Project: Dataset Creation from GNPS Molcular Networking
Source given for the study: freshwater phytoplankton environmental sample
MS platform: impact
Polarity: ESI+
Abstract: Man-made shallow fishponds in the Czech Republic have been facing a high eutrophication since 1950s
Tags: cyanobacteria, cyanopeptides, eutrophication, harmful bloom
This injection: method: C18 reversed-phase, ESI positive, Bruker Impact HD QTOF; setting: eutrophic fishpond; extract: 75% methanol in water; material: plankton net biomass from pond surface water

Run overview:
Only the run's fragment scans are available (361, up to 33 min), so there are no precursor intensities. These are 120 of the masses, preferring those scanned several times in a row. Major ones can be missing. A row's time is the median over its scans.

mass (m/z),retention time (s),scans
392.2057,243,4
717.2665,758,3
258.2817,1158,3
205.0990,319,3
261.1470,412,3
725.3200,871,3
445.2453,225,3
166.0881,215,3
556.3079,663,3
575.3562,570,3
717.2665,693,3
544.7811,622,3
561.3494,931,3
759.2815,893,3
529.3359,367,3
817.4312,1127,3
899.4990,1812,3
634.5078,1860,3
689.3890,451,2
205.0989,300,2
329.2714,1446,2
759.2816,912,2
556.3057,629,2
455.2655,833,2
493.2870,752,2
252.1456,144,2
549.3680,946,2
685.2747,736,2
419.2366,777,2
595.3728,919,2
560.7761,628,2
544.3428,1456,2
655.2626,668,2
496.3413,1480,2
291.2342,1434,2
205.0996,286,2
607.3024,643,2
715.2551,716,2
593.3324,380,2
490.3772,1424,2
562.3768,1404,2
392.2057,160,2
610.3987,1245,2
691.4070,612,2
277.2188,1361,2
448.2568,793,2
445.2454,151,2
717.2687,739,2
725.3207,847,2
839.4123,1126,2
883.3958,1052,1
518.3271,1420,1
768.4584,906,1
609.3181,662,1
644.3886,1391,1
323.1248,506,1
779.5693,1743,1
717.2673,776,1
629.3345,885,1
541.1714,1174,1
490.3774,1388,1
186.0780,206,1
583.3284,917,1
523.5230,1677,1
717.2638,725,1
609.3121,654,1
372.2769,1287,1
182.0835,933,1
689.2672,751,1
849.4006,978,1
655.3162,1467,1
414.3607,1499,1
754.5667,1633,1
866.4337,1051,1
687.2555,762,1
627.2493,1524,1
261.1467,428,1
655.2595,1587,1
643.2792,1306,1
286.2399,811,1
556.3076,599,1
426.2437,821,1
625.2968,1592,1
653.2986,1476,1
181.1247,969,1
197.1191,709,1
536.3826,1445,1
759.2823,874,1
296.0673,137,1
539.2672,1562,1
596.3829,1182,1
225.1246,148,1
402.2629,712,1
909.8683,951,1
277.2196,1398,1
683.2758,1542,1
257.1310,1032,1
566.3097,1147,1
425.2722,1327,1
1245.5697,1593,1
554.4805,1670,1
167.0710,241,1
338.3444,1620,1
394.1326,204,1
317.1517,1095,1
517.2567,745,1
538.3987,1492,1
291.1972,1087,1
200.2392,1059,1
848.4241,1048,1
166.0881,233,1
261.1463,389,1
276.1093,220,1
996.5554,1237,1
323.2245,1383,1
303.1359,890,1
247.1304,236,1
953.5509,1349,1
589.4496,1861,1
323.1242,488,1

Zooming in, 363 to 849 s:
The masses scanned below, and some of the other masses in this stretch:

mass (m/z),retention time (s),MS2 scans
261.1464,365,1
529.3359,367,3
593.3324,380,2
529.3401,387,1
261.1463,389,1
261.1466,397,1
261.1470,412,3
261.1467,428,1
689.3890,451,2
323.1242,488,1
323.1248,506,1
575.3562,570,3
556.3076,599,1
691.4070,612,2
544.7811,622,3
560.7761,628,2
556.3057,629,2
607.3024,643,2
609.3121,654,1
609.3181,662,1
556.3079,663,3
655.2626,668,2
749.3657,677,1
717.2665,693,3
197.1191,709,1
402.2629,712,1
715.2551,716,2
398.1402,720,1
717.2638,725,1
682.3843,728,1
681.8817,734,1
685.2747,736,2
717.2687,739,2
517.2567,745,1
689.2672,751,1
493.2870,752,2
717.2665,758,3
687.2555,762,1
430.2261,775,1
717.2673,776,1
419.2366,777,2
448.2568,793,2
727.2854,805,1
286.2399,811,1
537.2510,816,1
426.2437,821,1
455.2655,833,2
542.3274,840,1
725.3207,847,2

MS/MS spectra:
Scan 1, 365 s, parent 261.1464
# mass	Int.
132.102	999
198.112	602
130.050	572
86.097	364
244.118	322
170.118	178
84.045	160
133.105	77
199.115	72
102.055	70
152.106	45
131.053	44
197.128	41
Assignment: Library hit: gamma-Glutamylleucine; C11H20N2O5; [M+H]+; CC(C)CC(N=C(O)CCC(N)C(=O)O)C(=O)O. No standard was run, so an isomer is possible.
Peaks:
- m/z 84.045 C4H6NO+
- m/z 86.097 C5H12N+
- m/z 102.055 C4H8NO2+
- m/z 130.050 C5H8NO3+
- m/z 132.102 C6H14NO2+
- m/z 152.106 C9H14NO+
- m/z 170.118 C9H16NO2+ (loss of C2H5NO3)
- m/z 198.112 C10H16NO3+ (loss of CH5NO2)
- m/z 244.118 C11H18NO5+ (loss of NH3)

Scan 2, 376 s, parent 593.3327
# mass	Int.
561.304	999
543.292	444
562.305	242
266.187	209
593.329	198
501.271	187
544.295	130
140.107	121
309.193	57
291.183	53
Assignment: Ion formula probably C28H45N6O8+.
Peaks:
- m/z 140.107 C8H14NO+
- m/z 266.187 C14H24N3O2+
- m/z 291.183 C15H23N4O2+
- m/z 543.292 C27H39N6O6+
- m/z 561.304 C27H41N6O7+ (loss of CH4O)
- m/z 593.329 C28H45N6O8+ (precursor)

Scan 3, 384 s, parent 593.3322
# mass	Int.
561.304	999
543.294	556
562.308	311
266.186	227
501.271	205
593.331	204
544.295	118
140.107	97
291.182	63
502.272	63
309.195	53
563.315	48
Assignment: Ion formula probably C28H45N6O8+.
Peaks:
- m/z 140.107 C8H14NO+
- m/z 266.186 C14H24N3O2+
- m/z 543.294 C27H39N6O6+
- m/z 561.304 C27H41N6O7+ (loss of CH4O)
- m/z 593.331 C28H45N6O8+ (precursor)

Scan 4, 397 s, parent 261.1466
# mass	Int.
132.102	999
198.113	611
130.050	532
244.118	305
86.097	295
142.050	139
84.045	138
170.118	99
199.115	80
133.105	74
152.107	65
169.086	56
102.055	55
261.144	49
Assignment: gamma-Glutamylleucine, C11H20N2O5, [M+H]+, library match (level 2). SMILES CC(C)CC(N=C(O)CCC(N)C(=O)O)C(=O)O Regioisomers cannot be ruled out by MS2.
Peaks:
- m/z 84.045 C4H6NO+
- m/z 86.097 C5H12N+
- m/z 102.055 C4H8NO2+
- m/z 130.050 C5H8NO3+
- m/z 132.102 C6H14NO2+
- m/z 142.050 C6H8NO3+
- m/z 152.107 C9H14NO+
- m/z 169.086 C9H13O3+ (loss of C2H8N2O2)
- m/z 170.118 C9H16NO2+ (loss of C2H5NO3)
- m/z 198.113 C10H16NO3+ (loss of CH5NO2)
- m/z 244.118 C11H18NO5+ (loss of NH3)
- m/z 261.144 C11H21N2O5+ (precursor)

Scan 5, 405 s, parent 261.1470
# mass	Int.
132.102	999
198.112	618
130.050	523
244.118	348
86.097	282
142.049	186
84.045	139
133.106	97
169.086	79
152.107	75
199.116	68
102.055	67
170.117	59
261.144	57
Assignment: [M+H]+ of C11H20N2O5; a weak lead is gamma-Glutamylleucine, CC(C)CC(NC(=O)CCC(N)C(=O)O)C(=O)O or something close to it.
Peaks:
- m/z 84.045 C4H6NO+
- m/z 86.097 C5H12N+
- m/z 102.055 C4H8NO2+
- m/z 130.050 C5H8NO3+
- m/z 132.102 C6H14NO2+
- m/z 142.049 C6H8NO3+
- m/z 152.107 C9H14NO+
- m/z 169.086 C9H13O3+ (loss of C2H8N2O2)
- m/z 170.117 C9H16NO2+ (loss of C2H5NO3)
- m/z 198.112 C10H16NO3+ (loss of CH5NO2)
- m/z 244.118 C11H18NO5+ (loss of NH3)
- m/z 261.144 C11H21N2O5+ (precursor)

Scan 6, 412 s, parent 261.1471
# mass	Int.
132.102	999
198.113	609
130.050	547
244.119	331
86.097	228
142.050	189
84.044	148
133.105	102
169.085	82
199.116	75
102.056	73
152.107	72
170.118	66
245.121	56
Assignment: [M+H]+ of C11H20N2O5; a weak lead is gamma-Glutamylleucine, CC(C)CC(NC(=O)CCC(N)C(=O)O)C(=O)O or something close to it.
Peaks:
- m/z 84.044 C4H6NO+
- m/z 86.097 C5H12N+
- m/z 102.056 C4H8NO2+
- m/z 130.050 C5H8NO3+
- m/z 132.102 C6H14NO2+
- m/z 142.050 C6H8NO3+
- m/z 152.107 C9H14NO+
- m/z 169.085 C9H13O3+ (loss of C2H8N2O2)
- m/z 170.118 C9H16NO2+ (loss of C2H5NO3)
- m/z 198.113 C10H16NO3+ (loss of CH5NO2)
- m/z 244.119 C11H18NO5+ (loss of NH3)

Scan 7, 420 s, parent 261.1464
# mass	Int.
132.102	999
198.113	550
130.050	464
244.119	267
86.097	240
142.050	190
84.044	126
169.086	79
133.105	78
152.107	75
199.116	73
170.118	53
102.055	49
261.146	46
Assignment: [M+H]+ of C11H20N2O5; a weak lead is gamma-Glutamylleucine, CC(C)CC(NC(=O)CCC(N)C(=O)O)C(=O)O or something close to it.
Peaks:
- m/z 84.044 C4H6NO+
- m/z 86.097 C5H12N+
- m/z 102.055 C4H8NO2+
- m/z 130.050 C5H8NO3+
- m/z 132.102 C6H14NO2+
- m/z 142.050 C6H8NO3+
- m/z 152.107 C9H14NO+
- m/z 169.086 C9H13O3+ (loss of C2H8N2O2)
- m/z 170.118 C9H16NO2+ (loss of C2H5NO3)
- m/z 198.113 C10H16NO3+ (loss of CH5NO2)
- m/z 244.119 C11H18NO5+ (loss of NH3)
- m/z 261.146 C11H21N2O5+ (precursor)

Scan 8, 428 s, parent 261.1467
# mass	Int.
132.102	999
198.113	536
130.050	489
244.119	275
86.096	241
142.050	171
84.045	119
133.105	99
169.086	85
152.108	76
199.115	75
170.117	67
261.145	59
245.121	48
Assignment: [M+H]+ of C11H20N2O5; a weak lead is gamma-Glutamylleucine, CC(C)CC(NC(=O)CCC(N)C(=O)O)C(=O)O or something close to it. Likely class: Carboxylic acids and derivatives.
Peaks:
- m/z 84.045 C4H6NO+
- m/z 86.096 C5H12N+
- m/z 130.050 C5H8NO3+
- m/z 132.102 C6H14NO2+
- m/z 142.050 C6H8NO3+
- m/z 152.108 C9H14NO+
- m/z 169.086 C9H13O3+ (loss of C2H8N2O2)
- m/z 170.117 C9H16NO2+ (loss of C2H5NO3)
- m/z 198.113 C10H16NO3+ (loss of CH5NO2)
- m/z 244.119 C11H18NO5+ (loss of NH3)
- m/z 261.145 C11H21N2O5+ (precursor)

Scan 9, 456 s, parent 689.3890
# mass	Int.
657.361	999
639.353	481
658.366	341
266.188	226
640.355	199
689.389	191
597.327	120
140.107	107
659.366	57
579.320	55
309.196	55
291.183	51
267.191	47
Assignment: Candidate ion formulas, none certain: C33H57N2O13+, score 0.13. Neutral losses: CH4O to 657.361.

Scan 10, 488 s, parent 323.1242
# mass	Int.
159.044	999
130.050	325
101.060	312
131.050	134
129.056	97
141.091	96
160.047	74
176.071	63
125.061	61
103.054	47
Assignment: Candidate ion formulas, none certain: C15H19N2O6+, score 0.15. Low-mass fragments fit 130.050 C5H8NO3+, 129.056 C6H9O3+, 125.061 C7H9O2+.

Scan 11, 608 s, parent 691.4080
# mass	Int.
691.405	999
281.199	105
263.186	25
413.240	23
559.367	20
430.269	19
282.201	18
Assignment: C34H55N6O9+; most likely C34H54N6O9 as [M+H]+. No structure assigned.
Possible structures for C34H54N6O9 [M+H]+ (probability):
- Aeruginoside 126B, CC(C)CC(NC(=O)C(O)Cc1ccccc1)C(=O)N1C(C(=O)NCCCCN=C(N)N)CC2CCC(OC3OCC(O)C(O)C3O)CC21 44%
- other 56%
Peaks:
- m/z 413.240 C19H33N4O6+
- m/z 691.405 C34H55N6O9+ (precursor)

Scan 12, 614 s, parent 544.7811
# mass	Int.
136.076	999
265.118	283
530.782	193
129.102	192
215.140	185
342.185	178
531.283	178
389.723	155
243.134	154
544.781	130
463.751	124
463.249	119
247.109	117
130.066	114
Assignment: Low-mass fragments fit 130.066 C9H8N+.

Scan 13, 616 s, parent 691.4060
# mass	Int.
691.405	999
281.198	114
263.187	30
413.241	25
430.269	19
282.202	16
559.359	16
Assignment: C34H55N6O9+; most likely C34H54N6O9 as [M+H]+. No structure assigned.
Possible structures for C34H54N6O9 [M+H]+ (probability):
- Aeruginoside 126B, CC(C)CC(NC(=O)C(O)Cc1ccccc1)C(=O)N1C(C(=O)NCCCCN=C(N)N)CC2CCC(OC3OCC(O)C(O)C3O)CC21 44%
- other 56%
Peaks:
- m/z 413.241 C19H33N4O6+
- m/z 691.405 C34H55N6O9+ (precursor)

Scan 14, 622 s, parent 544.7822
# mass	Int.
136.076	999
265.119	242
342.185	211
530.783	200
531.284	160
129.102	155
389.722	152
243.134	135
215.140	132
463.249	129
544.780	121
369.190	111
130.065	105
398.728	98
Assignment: Not annotated.

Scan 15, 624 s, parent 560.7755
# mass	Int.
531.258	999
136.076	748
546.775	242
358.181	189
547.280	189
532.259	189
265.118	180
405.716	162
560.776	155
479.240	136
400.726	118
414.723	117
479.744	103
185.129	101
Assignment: No confident match or formula.

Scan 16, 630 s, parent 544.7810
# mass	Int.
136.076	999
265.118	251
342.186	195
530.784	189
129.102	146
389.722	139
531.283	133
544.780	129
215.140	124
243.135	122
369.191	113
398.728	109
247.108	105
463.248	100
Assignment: No confident match or formula.

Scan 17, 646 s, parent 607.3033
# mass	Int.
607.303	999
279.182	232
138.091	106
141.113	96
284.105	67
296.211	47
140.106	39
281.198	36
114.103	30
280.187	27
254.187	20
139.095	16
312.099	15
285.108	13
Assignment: Ion formula C29H44ClN6O6+; adduct and structure open.
Peaks:
- m/z 114.103 C5H12N3+
- m/z 138.091 C8H12NO+
- m/z 141.113 C6H13N4+
- m/z 254.187 C13H24N3O2+
- m/z 607.303 C29H44ClN6O6+ (precursor)

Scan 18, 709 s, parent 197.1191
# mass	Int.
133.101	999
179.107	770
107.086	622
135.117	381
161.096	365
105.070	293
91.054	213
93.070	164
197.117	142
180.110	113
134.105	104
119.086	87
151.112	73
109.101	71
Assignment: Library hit: Loliolide; C11H16O3; [M+H]+; CC1(C)CC(O)CC2(C)OC(=O)C=C12.
Peaks:
- m/z 91.054 C7H7+
- m/z 93.070 C7H9+
- m/z 105.070 C8H9+ (loss of C3H8O3)
- m/z 107.086 C8H11+ (loss of C3H6O3)
- m/z 109.101 C8H13+ (loss of C3H4O3)
- m/z 119.086 C9H11+ (loss of C2H6O3)
- m/z 133.101 C10H13+ (loss of CH2O2 + H2O)
- m/z 135.117 C10H15+ (loss of CH2O3)
- m/z 151.112 C10H15O+ (loss of CH2O2)
- m/z 161.096 C11H13O+ (loss of 2 H2O)
- m/z 179.107 C11H15O2+ (loss of H2O)
- m/z 197.117 C11H17O3+ (precursor)

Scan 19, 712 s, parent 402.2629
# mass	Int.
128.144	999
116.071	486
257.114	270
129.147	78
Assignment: Ion formula probably C19H36N3O6+.
Peaks:
- m/z 116.071 C5H10NO2+
- m/z 128.144 C8H18N+
- m/z 257.114 C11H17N2O5+

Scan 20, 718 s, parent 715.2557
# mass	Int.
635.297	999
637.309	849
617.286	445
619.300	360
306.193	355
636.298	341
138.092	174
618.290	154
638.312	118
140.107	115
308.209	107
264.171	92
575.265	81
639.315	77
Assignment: C30H44ClN6O10S+; most likely C30H43ClN6O10S as [M+H]+. No structure assigned. Likely class: Carboxylic acids and derivatives.
Possible structures for C30H43ClN6O10S [M+H]+ (probability):
- CC(C)CC(NC(=O)C(O)Cc1ccc(O)c(Cl)c1)C(=O)N1C(C(=O)NC2CCCN(C(=N)N)C2O)CC2C=CC(OS(=O)(=O)O)CC21 (in silico) 13%
- CCC(C)C(NC(=O)C(O)Cc1ccc(O)c(Cl)c1)C(=O)N1C(C(=O)NC2CCCN(C(=N)N)C2O)CC2C=CC(OS(=O)(=O)O)CC21 (in silico) 5%
- other 82%
Peaks:
- m/z 138.092 C8H12NO+
- m/z 140.107 C8H14NO+
- m/z 264.171 C14H22N3O2+
- m/z 635.297 C30H44ClN6O7+ (loss of SO3)

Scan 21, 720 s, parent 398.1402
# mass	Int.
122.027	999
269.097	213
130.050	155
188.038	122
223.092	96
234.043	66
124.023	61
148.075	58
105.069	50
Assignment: C17H24N3O6S+; most likely C17H23N3O6S as [M+H]+. No structure assigned.
Possible structures for C17H23N3O6S [M+H]+ (probability):
- NC(CCC(=O)NC(CSC(=O)NCCc1ccccc1)C(=O)O)C(=O)O (in silico) 16%
- other 84%
Peaks:
- m/z 105.069 C8H9+
- m/z 122.027 C3H8NO2S+
- m/z 130.050 C5H8NO3+
- m/z 148.075 C9H10NO+
- m/z 188.038 C7H10NO3S+
- m/z 234.043 C8H12NO5S+
- m/z 269.097 C12H17N2O3S+

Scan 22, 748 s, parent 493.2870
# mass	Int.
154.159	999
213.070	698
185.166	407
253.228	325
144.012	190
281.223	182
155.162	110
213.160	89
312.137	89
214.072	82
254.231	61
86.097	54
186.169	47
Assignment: Low-mass fragments fit 154.159 C10H20N+, 86.097 C5H12N+.

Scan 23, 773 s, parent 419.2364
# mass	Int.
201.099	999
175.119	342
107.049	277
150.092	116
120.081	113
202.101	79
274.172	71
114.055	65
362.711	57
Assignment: Low-mass fragments fit 120.081 C8H10N+, 114.055 C5H8NO2+.

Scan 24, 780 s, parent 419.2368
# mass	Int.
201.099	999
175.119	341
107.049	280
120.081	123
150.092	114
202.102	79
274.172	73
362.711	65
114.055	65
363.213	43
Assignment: Low-mass fragments fit 120.081 C8H10N+, 114.055 C5H8NO2+.

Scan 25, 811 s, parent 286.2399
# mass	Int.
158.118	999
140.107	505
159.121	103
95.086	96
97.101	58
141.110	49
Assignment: C16H32NO3+; most likely C16H31NO3 as [M+H]+. No structure assigned.
Peaks:
- m/z 95.086 C7H11+
- m/z 97.101 C7H13+
- m/z 140.107 C8H14NO+
- m/z 158.118 C8H16NO2+

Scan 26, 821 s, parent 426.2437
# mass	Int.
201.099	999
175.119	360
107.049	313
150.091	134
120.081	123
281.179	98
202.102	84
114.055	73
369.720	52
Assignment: Low-mass fragments fit 120.081 C8H10N+, 114.055 C5H8NO2+.

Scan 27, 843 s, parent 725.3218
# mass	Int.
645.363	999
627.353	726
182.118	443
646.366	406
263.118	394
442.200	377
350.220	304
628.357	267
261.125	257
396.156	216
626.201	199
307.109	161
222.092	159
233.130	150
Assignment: Ion formula probably C34H54NaO13S+.
Peaks:
- m/z 261.125 C17H18NaO+
- m/z 626.201 C27H39NaO13S+•
- m/z 627.353 C34H52NaO9+ (loss of H2O4S)
- m/z 645.363 C34H54NaO10+ (loss of SO3)

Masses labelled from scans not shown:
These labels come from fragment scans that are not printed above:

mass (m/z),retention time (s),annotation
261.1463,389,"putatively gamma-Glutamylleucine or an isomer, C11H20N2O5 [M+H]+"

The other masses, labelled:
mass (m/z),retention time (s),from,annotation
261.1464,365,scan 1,"putatively gamma-Glutamylleucine or an isomer, C11H20N2O5 [M+H]+"
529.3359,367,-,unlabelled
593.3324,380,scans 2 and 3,tentatively C28H45N6O8+
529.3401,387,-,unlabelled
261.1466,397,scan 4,"putatively gamma-Glutamylleucine or an isomer, C11H20N2O5 [M+H]+"
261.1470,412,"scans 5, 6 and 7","tentatively gamma-Glutamylleucine or an isomer, C11H20N2O5 [M+H]+"
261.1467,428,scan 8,"tentatively gamma-Glutamylleucine or an isomer, C11H20N2O5 [M+H]+"
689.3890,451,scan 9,unlabelled
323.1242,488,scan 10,unlabelled
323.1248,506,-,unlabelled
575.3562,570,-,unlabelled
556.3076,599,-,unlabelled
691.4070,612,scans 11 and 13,probably C34H54N6O9 [M+H]+
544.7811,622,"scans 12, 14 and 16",unlabelled
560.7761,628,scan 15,unlabelled
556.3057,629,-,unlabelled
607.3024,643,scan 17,C29H44ClN6O6+
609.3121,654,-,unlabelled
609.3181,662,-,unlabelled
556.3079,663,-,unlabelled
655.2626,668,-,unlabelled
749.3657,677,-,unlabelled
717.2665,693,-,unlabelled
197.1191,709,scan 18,"putatively Loliolide, C11H16O3 [M+H]+"
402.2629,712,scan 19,tentatively C19H36N3O6+
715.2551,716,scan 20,probably C30H43ClN6O10S [M+H]+
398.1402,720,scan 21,probably C17H23N3O6S [M+H]+
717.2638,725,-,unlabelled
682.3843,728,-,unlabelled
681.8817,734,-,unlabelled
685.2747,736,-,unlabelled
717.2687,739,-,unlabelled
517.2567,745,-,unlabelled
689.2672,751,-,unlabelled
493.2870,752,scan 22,unlabelled
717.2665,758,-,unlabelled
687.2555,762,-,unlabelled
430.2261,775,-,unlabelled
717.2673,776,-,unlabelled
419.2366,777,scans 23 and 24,unlabelled
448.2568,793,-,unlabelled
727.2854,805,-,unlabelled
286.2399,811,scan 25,probably C16H31NO3 [M+H]+
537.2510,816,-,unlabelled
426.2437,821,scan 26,unlabelled
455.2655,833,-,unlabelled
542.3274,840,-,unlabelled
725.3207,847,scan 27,tentatively C34H54NaO13S+